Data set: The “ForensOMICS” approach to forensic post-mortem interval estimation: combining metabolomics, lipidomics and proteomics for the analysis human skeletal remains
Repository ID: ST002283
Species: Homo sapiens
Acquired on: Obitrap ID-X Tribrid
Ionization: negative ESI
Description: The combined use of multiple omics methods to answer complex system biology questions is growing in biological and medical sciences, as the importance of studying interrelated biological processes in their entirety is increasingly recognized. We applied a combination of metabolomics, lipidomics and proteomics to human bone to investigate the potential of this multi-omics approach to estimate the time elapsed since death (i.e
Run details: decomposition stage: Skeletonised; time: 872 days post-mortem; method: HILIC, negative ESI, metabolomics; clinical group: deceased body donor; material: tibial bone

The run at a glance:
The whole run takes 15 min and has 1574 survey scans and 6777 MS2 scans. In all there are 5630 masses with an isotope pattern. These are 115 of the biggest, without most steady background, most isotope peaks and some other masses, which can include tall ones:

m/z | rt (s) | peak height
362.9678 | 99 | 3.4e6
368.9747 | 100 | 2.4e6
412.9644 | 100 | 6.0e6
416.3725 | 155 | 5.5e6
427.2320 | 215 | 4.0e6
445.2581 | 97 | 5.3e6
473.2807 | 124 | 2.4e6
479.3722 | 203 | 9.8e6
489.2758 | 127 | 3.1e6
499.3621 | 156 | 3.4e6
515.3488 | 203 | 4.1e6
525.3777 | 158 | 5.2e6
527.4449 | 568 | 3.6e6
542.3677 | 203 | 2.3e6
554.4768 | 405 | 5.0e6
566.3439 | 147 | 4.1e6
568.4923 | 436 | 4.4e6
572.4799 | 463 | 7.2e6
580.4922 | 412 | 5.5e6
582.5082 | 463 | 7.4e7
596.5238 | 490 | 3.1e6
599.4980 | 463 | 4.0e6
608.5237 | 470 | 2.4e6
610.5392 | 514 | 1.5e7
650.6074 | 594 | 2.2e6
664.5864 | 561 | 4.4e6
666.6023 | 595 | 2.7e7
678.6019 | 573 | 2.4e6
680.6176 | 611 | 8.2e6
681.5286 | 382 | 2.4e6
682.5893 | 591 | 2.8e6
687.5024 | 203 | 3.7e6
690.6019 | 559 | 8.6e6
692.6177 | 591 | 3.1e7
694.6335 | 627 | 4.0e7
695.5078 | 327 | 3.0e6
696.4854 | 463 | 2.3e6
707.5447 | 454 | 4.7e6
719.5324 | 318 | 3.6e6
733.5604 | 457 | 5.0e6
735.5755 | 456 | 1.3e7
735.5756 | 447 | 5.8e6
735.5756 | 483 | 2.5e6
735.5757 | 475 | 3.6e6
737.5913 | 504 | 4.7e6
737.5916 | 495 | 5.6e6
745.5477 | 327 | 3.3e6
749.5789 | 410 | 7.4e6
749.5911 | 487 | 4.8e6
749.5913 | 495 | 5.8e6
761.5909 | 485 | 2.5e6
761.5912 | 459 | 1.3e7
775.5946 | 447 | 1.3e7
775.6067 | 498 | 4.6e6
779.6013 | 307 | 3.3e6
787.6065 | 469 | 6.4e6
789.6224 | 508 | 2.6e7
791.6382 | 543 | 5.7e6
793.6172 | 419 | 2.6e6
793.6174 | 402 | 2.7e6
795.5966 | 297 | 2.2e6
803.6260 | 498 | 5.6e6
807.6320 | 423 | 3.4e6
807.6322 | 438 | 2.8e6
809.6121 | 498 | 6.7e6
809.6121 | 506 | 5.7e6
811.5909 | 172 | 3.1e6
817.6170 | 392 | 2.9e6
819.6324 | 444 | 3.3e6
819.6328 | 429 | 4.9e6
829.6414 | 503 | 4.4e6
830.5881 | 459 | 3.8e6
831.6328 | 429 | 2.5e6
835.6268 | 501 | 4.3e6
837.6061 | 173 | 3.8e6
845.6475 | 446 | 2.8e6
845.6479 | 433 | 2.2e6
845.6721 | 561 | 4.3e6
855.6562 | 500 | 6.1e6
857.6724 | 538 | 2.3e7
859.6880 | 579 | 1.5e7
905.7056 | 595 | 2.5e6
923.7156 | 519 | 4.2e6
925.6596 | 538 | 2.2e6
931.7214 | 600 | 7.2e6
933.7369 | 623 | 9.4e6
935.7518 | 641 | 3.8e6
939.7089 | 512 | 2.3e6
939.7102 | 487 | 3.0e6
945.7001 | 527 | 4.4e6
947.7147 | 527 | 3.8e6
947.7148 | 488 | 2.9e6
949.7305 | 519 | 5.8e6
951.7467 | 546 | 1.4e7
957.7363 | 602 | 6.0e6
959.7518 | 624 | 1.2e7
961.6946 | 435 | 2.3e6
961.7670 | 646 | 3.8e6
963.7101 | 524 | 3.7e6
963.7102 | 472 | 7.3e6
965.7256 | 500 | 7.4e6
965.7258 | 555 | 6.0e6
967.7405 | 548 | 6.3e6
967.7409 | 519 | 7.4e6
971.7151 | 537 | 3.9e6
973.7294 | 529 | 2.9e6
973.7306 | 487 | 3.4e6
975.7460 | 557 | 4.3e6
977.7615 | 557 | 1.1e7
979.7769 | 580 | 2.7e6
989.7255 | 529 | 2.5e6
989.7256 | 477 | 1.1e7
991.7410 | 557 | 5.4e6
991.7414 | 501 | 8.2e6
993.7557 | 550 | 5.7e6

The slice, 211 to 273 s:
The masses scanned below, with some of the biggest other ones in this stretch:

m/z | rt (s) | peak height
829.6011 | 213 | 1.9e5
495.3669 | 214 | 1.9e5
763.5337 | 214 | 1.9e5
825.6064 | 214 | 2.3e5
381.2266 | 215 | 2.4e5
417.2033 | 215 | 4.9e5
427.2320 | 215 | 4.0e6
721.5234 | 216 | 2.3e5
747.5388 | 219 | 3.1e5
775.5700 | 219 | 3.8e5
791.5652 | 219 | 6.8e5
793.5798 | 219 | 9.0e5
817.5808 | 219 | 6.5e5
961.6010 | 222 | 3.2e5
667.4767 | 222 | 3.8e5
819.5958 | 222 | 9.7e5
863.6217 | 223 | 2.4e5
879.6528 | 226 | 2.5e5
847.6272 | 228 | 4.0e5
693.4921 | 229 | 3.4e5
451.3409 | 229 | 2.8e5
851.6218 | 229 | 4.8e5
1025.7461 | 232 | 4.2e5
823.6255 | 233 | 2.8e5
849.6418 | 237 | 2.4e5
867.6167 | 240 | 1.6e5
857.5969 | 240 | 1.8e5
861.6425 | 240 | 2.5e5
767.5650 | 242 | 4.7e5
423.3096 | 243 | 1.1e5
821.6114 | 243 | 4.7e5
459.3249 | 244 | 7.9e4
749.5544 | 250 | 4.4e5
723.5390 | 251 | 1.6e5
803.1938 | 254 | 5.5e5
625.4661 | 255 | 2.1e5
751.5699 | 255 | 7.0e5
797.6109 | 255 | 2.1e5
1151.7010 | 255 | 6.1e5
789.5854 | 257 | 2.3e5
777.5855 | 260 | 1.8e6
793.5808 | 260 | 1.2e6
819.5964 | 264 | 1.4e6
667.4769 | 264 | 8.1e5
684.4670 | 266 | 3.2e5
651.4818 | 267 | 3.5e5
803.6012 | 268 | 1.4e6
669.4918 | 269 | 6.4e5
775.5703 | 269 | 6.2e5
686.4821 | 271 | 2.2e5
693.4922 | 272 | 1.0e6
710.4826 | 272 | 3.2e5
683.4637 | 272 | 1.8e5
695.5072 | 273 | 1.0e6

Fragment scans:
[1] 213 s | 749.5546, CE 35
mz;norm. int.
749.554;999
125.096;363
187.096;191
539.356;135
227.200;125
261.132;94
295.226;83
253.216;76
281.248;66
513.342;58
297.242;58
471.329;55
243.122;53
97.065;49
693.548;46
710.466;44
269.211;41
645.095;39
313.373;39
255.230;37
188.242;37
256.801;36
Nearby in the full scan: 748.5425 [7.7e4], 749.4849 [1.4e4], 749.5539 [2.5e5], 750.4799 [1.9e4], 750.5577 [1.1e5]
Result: Formula candidates: C44H77O9-, score 0.55. If right, neutral C44H78O9, [M-H]-. Assuming C44H77O9-: fragments: 539.356 C30H51O8-, 513.342 C28H49O8-, 471.329 C26H47O7-, 297.242 C18H33O3-, 295.226 C18H31O3-, 281.248 C18H33O2-, 269.211 C16H29O3-, 261.132 C12H21O6-, 255.230 C16H31O2-, 253.216 C16H29O2-, 243.122 C12H19O5-, 227.200 C14H27O2-, 187.096 C9H15O4-, 125.096 C8H13O-, 97.065 C6H9O-.

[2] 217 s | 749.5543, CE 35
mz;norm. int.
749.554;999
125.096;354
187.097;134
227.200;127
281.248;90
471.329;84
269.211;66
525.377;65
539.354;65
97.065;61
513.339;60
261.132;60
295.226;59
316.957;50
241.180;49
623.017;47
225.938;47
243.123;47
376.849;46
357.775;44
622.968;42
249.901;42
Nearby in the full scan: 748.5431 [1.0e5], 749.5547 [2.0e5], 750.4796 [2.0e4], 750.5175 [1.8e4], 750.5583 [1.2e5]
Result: Formula candidates: C44H77O9-, score 0.33.

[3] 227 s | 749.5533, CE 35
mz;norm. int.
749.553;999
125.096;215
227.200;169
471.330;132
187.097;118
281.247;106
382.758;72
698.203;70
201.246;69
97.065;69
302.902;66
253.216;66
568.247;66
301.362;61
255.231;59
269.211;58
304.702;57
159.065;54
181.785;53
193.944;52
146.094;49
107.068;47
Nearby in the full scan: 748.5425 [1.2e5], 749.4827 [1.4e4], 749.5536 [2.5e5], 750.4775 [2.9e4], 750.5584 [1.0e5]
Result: Formula candidates: C44H77O9-, score 0.27.

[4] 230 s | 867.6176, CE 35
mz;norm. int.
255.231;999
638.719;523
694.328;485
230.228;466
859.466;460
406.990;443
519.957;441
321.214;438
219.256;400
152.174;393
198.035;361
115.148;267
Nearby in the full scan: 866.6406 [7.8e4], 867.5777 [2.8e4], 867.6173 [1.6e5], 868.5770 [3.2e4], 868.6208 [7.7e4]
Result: Composition C49H87O12-; not identified further. Another ion of the same compound would help confirm this. Some main peaks are unassigned, so the spectrum may be mixed.

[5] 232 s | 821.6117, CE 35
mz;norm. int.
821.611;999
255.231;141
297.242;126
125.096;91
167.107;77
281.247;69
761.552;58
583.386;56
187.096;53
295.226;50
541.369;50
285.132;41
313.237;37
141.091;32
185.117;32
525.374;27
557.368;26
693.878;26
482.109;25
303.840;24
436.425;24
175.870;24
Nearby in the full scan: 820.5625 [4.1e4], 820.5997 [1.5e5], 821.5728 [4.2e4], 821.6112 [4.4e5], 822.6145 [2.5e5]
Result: Ion C48H85O10-, likely [M-H]- of C48H86O10; structure open. (p = 0.89).
Peak formulas, by exact mass: 125.096 = C8H13O-; 141.091 = C8H13O2-; 167.107 = C10H15O2-; 185.117 = C10H17O3-; 187.096 = C9H15O4-; 255.231 = C16H31O2-; 281.247 = C18H33O2-; 285.132 = C14H21O6-; 295.226 = C18H31O3-; 297.242 = C18H33O3-; 313.237 = C18H33O4-; 525.374 = C30H53O7-; 541.369 = C30H53O8-; 557.368 = C30H53O9-; 583.386 = C32H55O9-; 761.552 = C45H77O9- (C3H8O lost); 821.611 = C48H85O10- (precursor)

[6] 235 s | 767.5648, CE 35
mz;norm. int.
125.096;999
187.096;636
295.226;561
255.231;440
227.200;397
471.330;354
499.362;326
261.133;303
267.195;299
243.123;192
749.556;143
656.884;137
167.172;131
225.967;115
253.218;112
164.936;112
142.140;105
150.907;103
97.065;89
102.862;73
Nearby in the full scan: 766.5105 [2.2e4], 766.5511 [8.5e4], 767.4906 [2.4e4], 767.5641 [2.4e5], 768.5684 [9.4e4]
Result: Composition C44H79O10-; not identified further. (p = 0.99).
Peak formulas, by exact mass: 97.065 = C6H9O-; 125.096 = C8H13O-; 187.096 = C9H15O4-; 227.200 = C14H27O2-; 243.123 = C12H19O5-; 253.218 = C16H29O2-; 255.231 = C16H31O2-; 261.133 = C12H21O6-; 267.195 = C16H27O3-; 295.226 = C18H31O3-; 471.330 = C26H47O7-; 499.362 = C28H51O7-; 749.556 = C44H77O9- (H2O lost)

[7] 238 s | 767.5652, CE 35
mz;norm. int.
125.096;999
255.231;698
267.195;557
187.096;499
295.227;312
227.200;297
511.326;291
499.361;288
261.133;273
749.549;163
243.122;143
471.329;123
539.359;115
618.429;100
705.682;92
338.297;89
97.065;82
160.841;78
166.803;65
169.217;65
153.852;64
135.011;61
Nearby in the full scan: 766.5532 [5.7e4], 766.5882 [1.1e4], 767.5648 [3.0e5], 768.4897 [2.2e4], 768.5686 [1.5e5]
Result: Composition C44H79O10-; not identified further. (p = 0.99).
Peak formulas, by exact mass: 97.065 = C6H9O-; 125.096 = C8H13O-; 187.096 = C9H15O4-; 227.200 = C14H27O2-; 243.122 = C12H19O5-; 255.231 = C16H31O2-; 261.133 = C12H21O6-; 267.195 = C16H27O3-; 295.227 = C18H31O3-; 471.329 = C26H47O7-; 499.361 = C28H51O7-; 511.326 = C28H47O8-; 539.359 = C30H51O8-; 749.549 = C44H77O9- (H2O lost)

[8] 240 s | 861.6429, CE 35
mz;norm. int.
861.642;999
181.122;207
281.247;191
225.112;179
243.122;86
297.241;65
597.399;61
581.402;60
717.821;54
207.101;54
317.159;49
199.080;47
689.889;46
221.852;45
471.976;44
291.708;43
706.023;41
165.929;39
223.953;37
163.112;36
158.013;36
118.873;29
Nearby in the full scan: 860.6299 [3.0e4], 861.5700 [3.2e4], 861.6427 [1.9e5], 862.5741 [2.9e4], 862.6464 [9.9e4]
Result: Best ion formula, uncertain: C51H89O10-.
Peak formulas, by exact mass: 163.112 = C11H15O-; 181.122 = C11H17O2-; 199.080 = C6H15O7-; 207.101 = C12H15O3-; 225.112 = C12H17O4-; 243.122 = C12H19O5-; 281.247 = C18H33O2-; 297.241 = C18H33O3-; 317.159 = C15H25O7-; 581.402 = C33H57O8-; 597.399 = C33H57O9-; 861.642 = C51H89O10- (precursor)

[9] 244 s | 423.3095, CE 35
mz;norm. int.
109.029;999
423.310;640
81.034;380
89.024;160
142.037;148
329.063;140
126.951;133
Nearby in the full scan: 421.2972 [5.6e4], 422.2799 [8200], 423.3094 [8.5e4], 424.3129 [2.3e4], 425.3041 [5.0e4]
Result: Best ion formula, uncertain: C25H43O5-. A better scan would help confirm this. (p = 0.70).
Peak formulas, by exact mass: 81.034 = C5H5O-; 89.024 = C3H5O3-; 109.029 = C6H5O2-; 423.310 = C25H43O5- (precursor)

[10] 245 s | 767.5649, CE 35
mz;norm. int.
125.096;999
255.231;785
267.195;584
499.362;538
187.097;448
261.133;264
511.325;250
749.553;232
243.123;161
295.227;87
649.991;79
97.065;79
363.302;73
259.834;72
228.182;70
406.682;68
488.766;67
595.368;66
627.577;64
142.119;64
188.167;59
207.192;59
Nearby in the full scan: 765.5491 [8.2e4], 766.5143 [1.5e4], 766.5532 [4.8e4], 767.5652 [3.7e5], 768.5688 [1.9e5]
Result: Composition C44H79O10-; not identified further. (p = 0.99).
Peak formulas, by exact mass: 97.065 = C6H9O-; 125.096 = C8H13O-; 187.097 = C9H15O4-; 243.123 = C12H19O5-; 255.231 = C16H31O2-; 261.133 = C12H21O6-; 267.195 = C16H27O3-; 295.227 = C18H31O3-; 363.302 = C27H39-; 499.362 = C28H51O7-; 511.325 = C28H47O8-; 749.553 = C44H77O9- (H2O lost)

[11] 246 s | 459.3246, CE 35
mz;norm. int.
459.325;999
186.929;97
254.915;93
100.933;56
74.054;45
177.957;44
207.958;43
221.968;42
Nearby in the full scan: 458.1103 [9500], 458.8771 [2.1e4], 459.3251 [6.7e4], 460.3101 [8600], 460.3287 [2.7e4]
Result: Best ion formula, uncertain: C32H43O2-. Another ion of the same compound would help confirm this.

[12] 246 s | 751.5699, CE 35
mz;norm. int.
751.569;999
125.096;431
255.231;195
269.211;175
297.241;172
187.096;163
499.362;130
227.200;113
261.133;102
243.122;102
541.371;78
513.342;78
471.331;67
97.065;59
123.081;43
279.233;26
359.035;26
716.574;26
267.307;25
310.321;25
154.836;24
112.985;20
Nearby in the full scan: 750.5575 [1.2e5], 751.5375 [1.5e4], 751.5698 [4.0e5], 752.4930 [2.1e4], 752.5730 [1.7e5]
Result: Ion C44H79O9-, likely [M-H]- of C44H80O9; structure open. (p = 0.94).
Peak formulas, by exact mass: 97.065 = C6H9O-; 123.081 = C8H11O-; 125.096 = C8H13O-; 187.096 = C9H15O4-; 227.200 = C14H27O2-; 243.122 = C12H19O5-; 255.231 = C16H31O2-; 261.133 = C12H21O6-; 267.307 = C19H39-; 269.211 = C16H29O3-; 279.233 = C18H31O2-; 297.241 = C18H33O3-; 471.331 = C26H47O7-; 499.362 = C28H51O7-; 513.342 = C28H49O8-; 541.371 = C30H53O8-; 751.569 = C44H79O9- (precursor)

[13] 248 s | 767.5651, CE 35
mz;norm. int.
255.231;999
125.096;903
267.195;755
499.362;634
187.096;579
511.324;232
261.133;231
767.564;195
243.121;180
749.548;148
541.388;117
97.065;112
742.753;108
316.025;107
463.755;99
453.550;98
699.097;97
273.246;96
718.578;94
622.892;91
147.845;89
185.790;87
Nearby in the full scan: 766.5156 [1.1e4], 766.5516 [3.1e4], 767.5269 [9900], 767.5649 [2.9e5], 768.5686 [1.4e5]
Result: Composition C44H79O10-; not identified further. (p = 0.99).
Peak formulas, by exact mass: 97.065 = C6H9O-; 125.096 = C8H13O-; 187.096 = C9H15O4-; 243.121 = C12H19O5-; 255.231 = C16H31O2-; 261.133 = C12H21O6-; 267.195 = C16H27O3-; 499.362 = C28H51O7-; 511.324 = C28H47O8-; 749.548 = C44H77O9- (H2O lost); 767.564 = C44H79O10- (precursor)

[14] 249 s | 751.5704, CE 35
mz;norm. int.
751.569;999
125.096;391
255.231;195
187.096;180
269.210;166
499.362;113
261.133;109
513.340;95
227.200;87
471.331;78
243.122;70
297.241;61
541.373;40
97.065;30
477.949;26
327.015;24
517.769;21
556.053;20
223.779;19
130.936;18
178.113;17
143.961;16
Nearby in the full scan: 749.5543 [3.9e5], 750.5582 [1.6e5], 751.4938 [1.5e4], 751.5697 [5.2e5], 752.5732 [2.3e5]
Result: Ion C44H79O9-, likely [M-H]- of C44H80O9; structure open. (p = 0.95).
Peak formulas, by exact mass: 97.065 = C6H9O-; 125.096 = C8H13O-; 187.096 = C9H15O4-; 227.200 = C14H27O2-; 243.122 = C12H19O5-; 255.231 = C16H31O2-; 261.133 = C12H21O6-; 269.210 = C16H29O3-; 297.241 = C18H33O3-; 471.331 = C26H47O7-; 499.362 = C28H51O7-; 513.340 = C28H49O8-; 541.373 = C30H53O8-; 751.569 = C44H79O9- (precursor)

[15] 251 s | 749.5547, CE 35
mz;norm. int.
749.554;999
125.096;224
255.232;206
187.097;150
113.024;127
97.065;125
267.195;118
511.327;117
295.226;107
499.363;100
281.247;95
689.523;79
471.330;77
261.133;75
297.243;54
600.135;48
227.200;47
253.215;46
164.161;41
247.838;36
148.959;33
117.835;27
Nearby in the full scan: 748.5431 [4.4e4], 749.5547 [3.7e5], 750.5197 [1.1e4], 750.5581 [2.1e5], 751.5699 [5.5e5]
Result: Best ion formula, uncertain: C44H77O9-. (p = 0.55).
Peak formulas, by exact mass: 97.065 = C6H9O-; 113.024 = C5H5O3-; 125.096 = C8H13O-; 187.097 = C9H15O4-; 227.200 = C14H27O2-; 253.215 = C16H29O2-; 255.232 = C16H31O2-; 261.133 = C12H21O6-; 267.195 = C16H27O3-; 281.247 = C18H33O2-; 295.226 = C18H31O3-; 297.243 = C18H33O3-; 471.330 = C26H47O7-; 499.363 = C28H51O7-; 511.327 = C28H47O8-; 749.554 = C44H77O9- (precursor)

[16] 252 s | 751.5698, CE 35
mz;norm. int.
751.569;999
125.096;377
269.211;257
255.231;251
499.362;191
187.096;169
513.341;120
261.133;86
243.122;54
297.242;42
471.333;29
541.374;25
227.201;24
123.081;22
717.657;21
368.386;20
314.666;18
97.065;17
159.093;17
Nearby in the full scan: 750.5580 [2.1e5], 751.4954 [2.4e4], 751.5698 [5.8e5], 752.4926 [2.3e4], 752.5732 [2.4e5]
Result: Ion C44H79O9-, likely [M-H]- of C44H80O9; structure open. (p = 0.95).
Peak formulas, by exact mass: 97.065 = C6H9O-; 123.081 = C8H11O-; 125.096 = C8H13O-; 187.096 = C9H15O4-; 227.201 = C14H27O2-; 243.122 = C12H19O5-; 255.231 = C16H31O2-; 261.133 = C12H21O6-; 269.211 = C16H29O3-; 297.242 = C18H33O3-; 471.333 = C26H47O7-; 499.362 = C28H51O7-; 513.341 = C28H49O8-; 541.374 = C30H53O8-; 751.569 = C44H79O9- (precursor)

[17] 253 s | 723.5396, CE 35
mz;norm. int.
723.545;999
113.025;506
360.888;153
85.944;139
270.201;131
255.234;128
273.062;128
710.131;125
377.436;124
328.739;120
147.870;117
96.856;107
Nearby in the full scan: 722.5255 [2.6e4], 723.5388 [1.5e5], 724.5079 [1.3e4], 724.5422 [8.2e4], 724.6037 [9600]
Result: Best ion formula, uncertain: C42H75O9-. A better scan would help confirm this.

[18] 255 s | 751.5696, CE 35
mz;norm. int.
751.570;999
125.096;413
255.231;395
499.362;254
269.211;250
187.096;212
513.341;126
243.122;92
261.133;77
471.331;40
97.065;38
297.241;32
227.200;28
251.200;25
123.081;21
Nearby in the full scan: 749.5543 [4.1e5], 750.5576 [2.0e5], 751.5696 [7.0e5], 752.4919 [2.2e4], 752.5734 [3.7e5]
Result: Ion C44H79O9-, likely [M-H]- of C44H80O9; structure open. (p = 0.95).
Peak formulas, by exact mass: 97.065 = C6H9O-; 123.081 = C8H11O-; 125.096 = C8H13O-; 187.096 = C9H15O4-; 227.200 = C14H27O2-; 243.122 = C12H19O5-; 251.200 = C16H27O2-; 255.231 = C16H31O2-; 261.133 = C12H21O6-; 269.211 = C16H29O3-; 297.241 = C18H33O3-; 471.331 = C26H47O7-; 499.362 = C28H51O7-; 513.341 = C28H49O8-; 751.570 = C44H79O9- (precursor)

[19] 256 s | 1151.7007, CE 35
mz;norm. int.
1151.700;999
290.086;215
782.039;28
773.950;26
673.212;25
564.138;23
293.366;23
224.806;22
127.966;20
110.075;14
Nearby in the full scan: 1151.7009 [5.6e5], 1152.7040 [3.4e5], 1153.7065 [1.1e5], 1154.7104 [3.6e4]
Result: Best ion formula, uncertain: C57H103N2O21-. (p = 0.69).
Structure candidates for C57H104N2O21 [M-H]-, most likely first: 0.41 GM3 d18:1/16:0, CCCCCCCCCCCCCC=CC(O)C(COC1OC(CO)C(OC2OC(CO)C(O)C(OC3(C(=O)O)CC(O)C(NC(C)=O)C(C(O)C(O)CO)O3)C2O)C(O)C1O)NC(=O)CCCCCCCCCCCCCCC; 0.05 GM3 d20:1/14:0, CCCCCCCCCCCCCCCC=CC(O)C(COC1OC(CO)C(OC2OC(CO)C(O)C(OC3(C(=O)O)CC(O)C(NC(C)=O)C(C(O)C(O)CO)O3)C2O)C(O)C1O)NC(=O)CCCCCCCCCCCCC; 0.54 not listed
Peak formulas, by exact mass: 290.086 = C11H16NO8-; 673.212 = C26H41O20-; 1151.700 = C57H103N2O21- (precursor)

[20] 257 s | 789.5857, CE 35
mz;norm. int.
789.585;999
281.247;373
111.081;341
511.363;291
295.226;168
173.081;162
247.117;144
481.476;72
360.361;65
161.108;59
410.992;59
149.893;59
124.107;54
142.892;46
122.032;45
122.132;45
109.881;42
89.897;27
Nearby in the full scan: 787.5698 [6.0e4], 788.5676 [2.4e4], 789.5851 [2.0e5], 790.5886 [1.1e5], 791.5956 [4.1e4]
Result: Ion C47H81O9-, likely [M-H]- of C47H82O9; structure open. (p = 0.75).
Peak formulas, by exact mass: 111.081 = C7H11O-; 173.081 = C8H13O4-; 247.117 = C11H19O6-; 281.247 = C18H33O2-; 295.226 = C18H31O3-; 481.476 = C35H61-; 511.363 = C29H51O7-; 789.585 = C47H81O9- (precursor)

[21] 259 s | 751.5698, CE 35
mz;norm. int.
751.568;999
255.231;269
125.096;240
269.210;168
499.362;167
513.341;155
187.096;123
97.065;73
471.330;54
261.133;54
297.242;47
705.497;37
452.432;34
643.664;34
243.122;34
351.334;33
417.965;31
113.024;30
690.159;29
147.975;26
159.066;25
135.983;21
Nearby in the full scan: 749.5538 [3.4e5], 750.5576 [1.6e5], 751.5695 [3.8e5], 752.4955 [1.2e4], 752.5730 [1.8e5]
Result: Ion C44H79O9-, likely [M-H]- of C44H80O9; structure open. (p = 0.92).
Peak formulas, by exact mass: 97.065 = C6H9O-; 113.024 = C5H5O3-; 125.096 = C8H13O-; 159.066 = C7H11O4-; 187.096 = C9H15O4-; 243.122 = C12H19O5-; 255.231 = C16H31O2-; 261.133 = C12H21O6-; 269.210 = C16H29O3-; 297.242 = C18H33O3-; 471.330 = C26H47O7-; 499.362 = C28H51O7-; 513.341 = C28H49O8-; 751.568 = C44H79O9- (precursor)

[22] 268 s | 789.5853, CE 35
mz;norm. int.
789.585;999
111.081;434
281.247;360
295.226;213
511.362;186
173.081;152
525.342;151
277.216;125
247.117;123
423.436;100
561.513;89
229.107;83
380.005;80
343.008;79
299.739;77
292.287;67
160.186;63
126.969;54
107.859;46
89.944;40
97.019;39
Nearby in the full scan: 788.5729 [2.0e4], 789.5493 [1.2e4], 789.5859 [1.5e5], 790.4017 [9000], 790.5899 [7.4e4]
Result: Ion C47H81O9-, likely [M-H]- of C47H82O9; structure open. (p = 0.75).
Peak formulas, by exact mass: 111.081 = C7H11O-; 173.081 = C8H13O4-; 229.107 = C11H17O5-; 247.117 = C11H19O6-; 277.216 = C18H29O2-; 281.247 = C18H33O2-; 295.226 = C18H31O3-; 511.362 = C29H51O7-; 525.342 = C29H49O8-; 561.513 = C33H69O6-; 789.585 = C47H81O9- (precursor)

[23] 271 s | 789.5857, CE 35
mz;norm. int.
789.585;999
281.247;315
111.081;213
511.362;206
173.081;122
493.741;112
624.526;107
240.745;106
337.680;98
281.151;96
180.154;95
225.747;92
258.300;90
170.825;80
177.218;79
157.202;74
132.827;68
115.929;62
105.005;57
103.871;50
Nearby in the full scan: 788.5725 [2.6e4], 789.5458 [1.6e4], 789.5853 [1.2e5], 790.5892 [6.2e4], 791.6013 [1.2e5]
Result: Best ion formula, uncertain: C47H81O9-. A better scan would help confirm this.

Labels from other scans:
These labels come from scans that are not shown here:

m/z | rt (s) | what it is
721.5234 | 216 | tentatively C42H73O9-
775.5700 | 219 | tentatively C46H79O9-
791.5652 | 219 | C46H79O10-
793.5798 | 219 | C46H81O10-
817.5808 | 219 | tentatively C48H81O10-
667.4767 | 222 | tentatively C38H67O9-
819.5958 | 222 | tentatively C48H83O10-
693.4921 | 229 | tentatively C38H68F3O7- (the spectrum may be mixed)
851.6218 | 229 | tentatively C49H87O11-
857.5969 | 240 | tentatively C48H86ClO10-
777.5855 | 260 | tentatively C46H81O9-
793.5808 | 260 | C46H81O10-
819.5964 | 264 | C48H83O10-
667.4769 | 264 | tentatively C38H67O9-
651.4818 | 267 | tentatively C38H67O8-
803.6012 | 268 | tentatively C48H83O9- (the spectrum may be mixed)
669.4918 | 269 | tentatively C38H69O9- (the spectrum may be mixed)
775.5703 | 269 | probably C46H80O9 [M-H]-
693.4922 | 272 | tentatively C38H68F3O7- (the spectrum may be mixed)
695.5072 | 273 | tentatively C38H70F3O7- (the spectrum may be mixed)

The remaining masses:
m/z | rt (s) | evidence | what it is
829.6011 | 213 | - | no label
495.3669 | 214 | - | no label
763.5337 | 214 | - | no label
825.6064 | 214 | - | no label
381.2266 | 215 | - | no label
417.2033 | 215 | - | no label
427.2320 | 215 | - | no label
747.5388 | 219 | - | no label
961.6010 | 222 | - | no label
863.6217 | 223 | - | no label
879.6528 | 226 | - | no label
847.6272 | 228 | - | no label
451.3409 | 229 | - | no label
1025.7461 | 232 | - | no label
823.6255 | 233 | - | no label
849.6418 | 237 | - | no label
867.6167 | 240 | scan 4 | probably C49H87O12- (the spectrum may be mixed)
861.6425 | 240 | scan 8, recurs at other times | tentatively C51H89O10- (perhaps background, or a peak's tail)
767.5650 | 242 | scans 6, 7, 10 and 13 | C44H79O10-
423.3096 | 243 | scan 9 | tentatively C25H43O5-
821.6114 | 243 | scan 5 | probably C48H86O10 [M-H]-
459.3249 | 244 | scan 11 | tentatively C32H43O2-
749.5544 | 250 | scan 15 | tentatively C44H77O9-
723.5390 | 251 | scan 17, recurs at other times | tentatively C42H75O9- (perhaps background, or a peak's tail)
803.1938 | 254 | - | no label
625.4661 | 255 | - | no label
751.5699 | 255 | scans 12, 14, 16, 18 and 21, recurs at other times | probably C44H80O9 [M-H]- (perhaps background, or a peak's tail)
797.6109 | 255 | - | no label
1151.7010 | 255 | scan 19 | tentatively C57H103N2O21-
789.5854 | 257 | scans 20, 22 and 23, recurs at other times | probably C47H82O9 [M-H]- (perhaps background, or a peak's tail)
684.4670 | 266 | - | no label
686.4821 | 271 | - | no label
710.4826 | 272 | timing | probably [M+NO3]- of the molecule that gives 693.4922 (tentatively C37H67F3O5)
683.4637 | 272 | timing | probably [M+Cl]- of the molecule that gives 693.4922 (tentatively C37H67F3O5)

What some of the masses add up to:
- At 272 s, 3 masses probably come from one molecule, C37H67F3O5: 693.4922 [M+HCOO]-, 683.4637 [M+Cl]- and 710.4826 [M+NO3]-.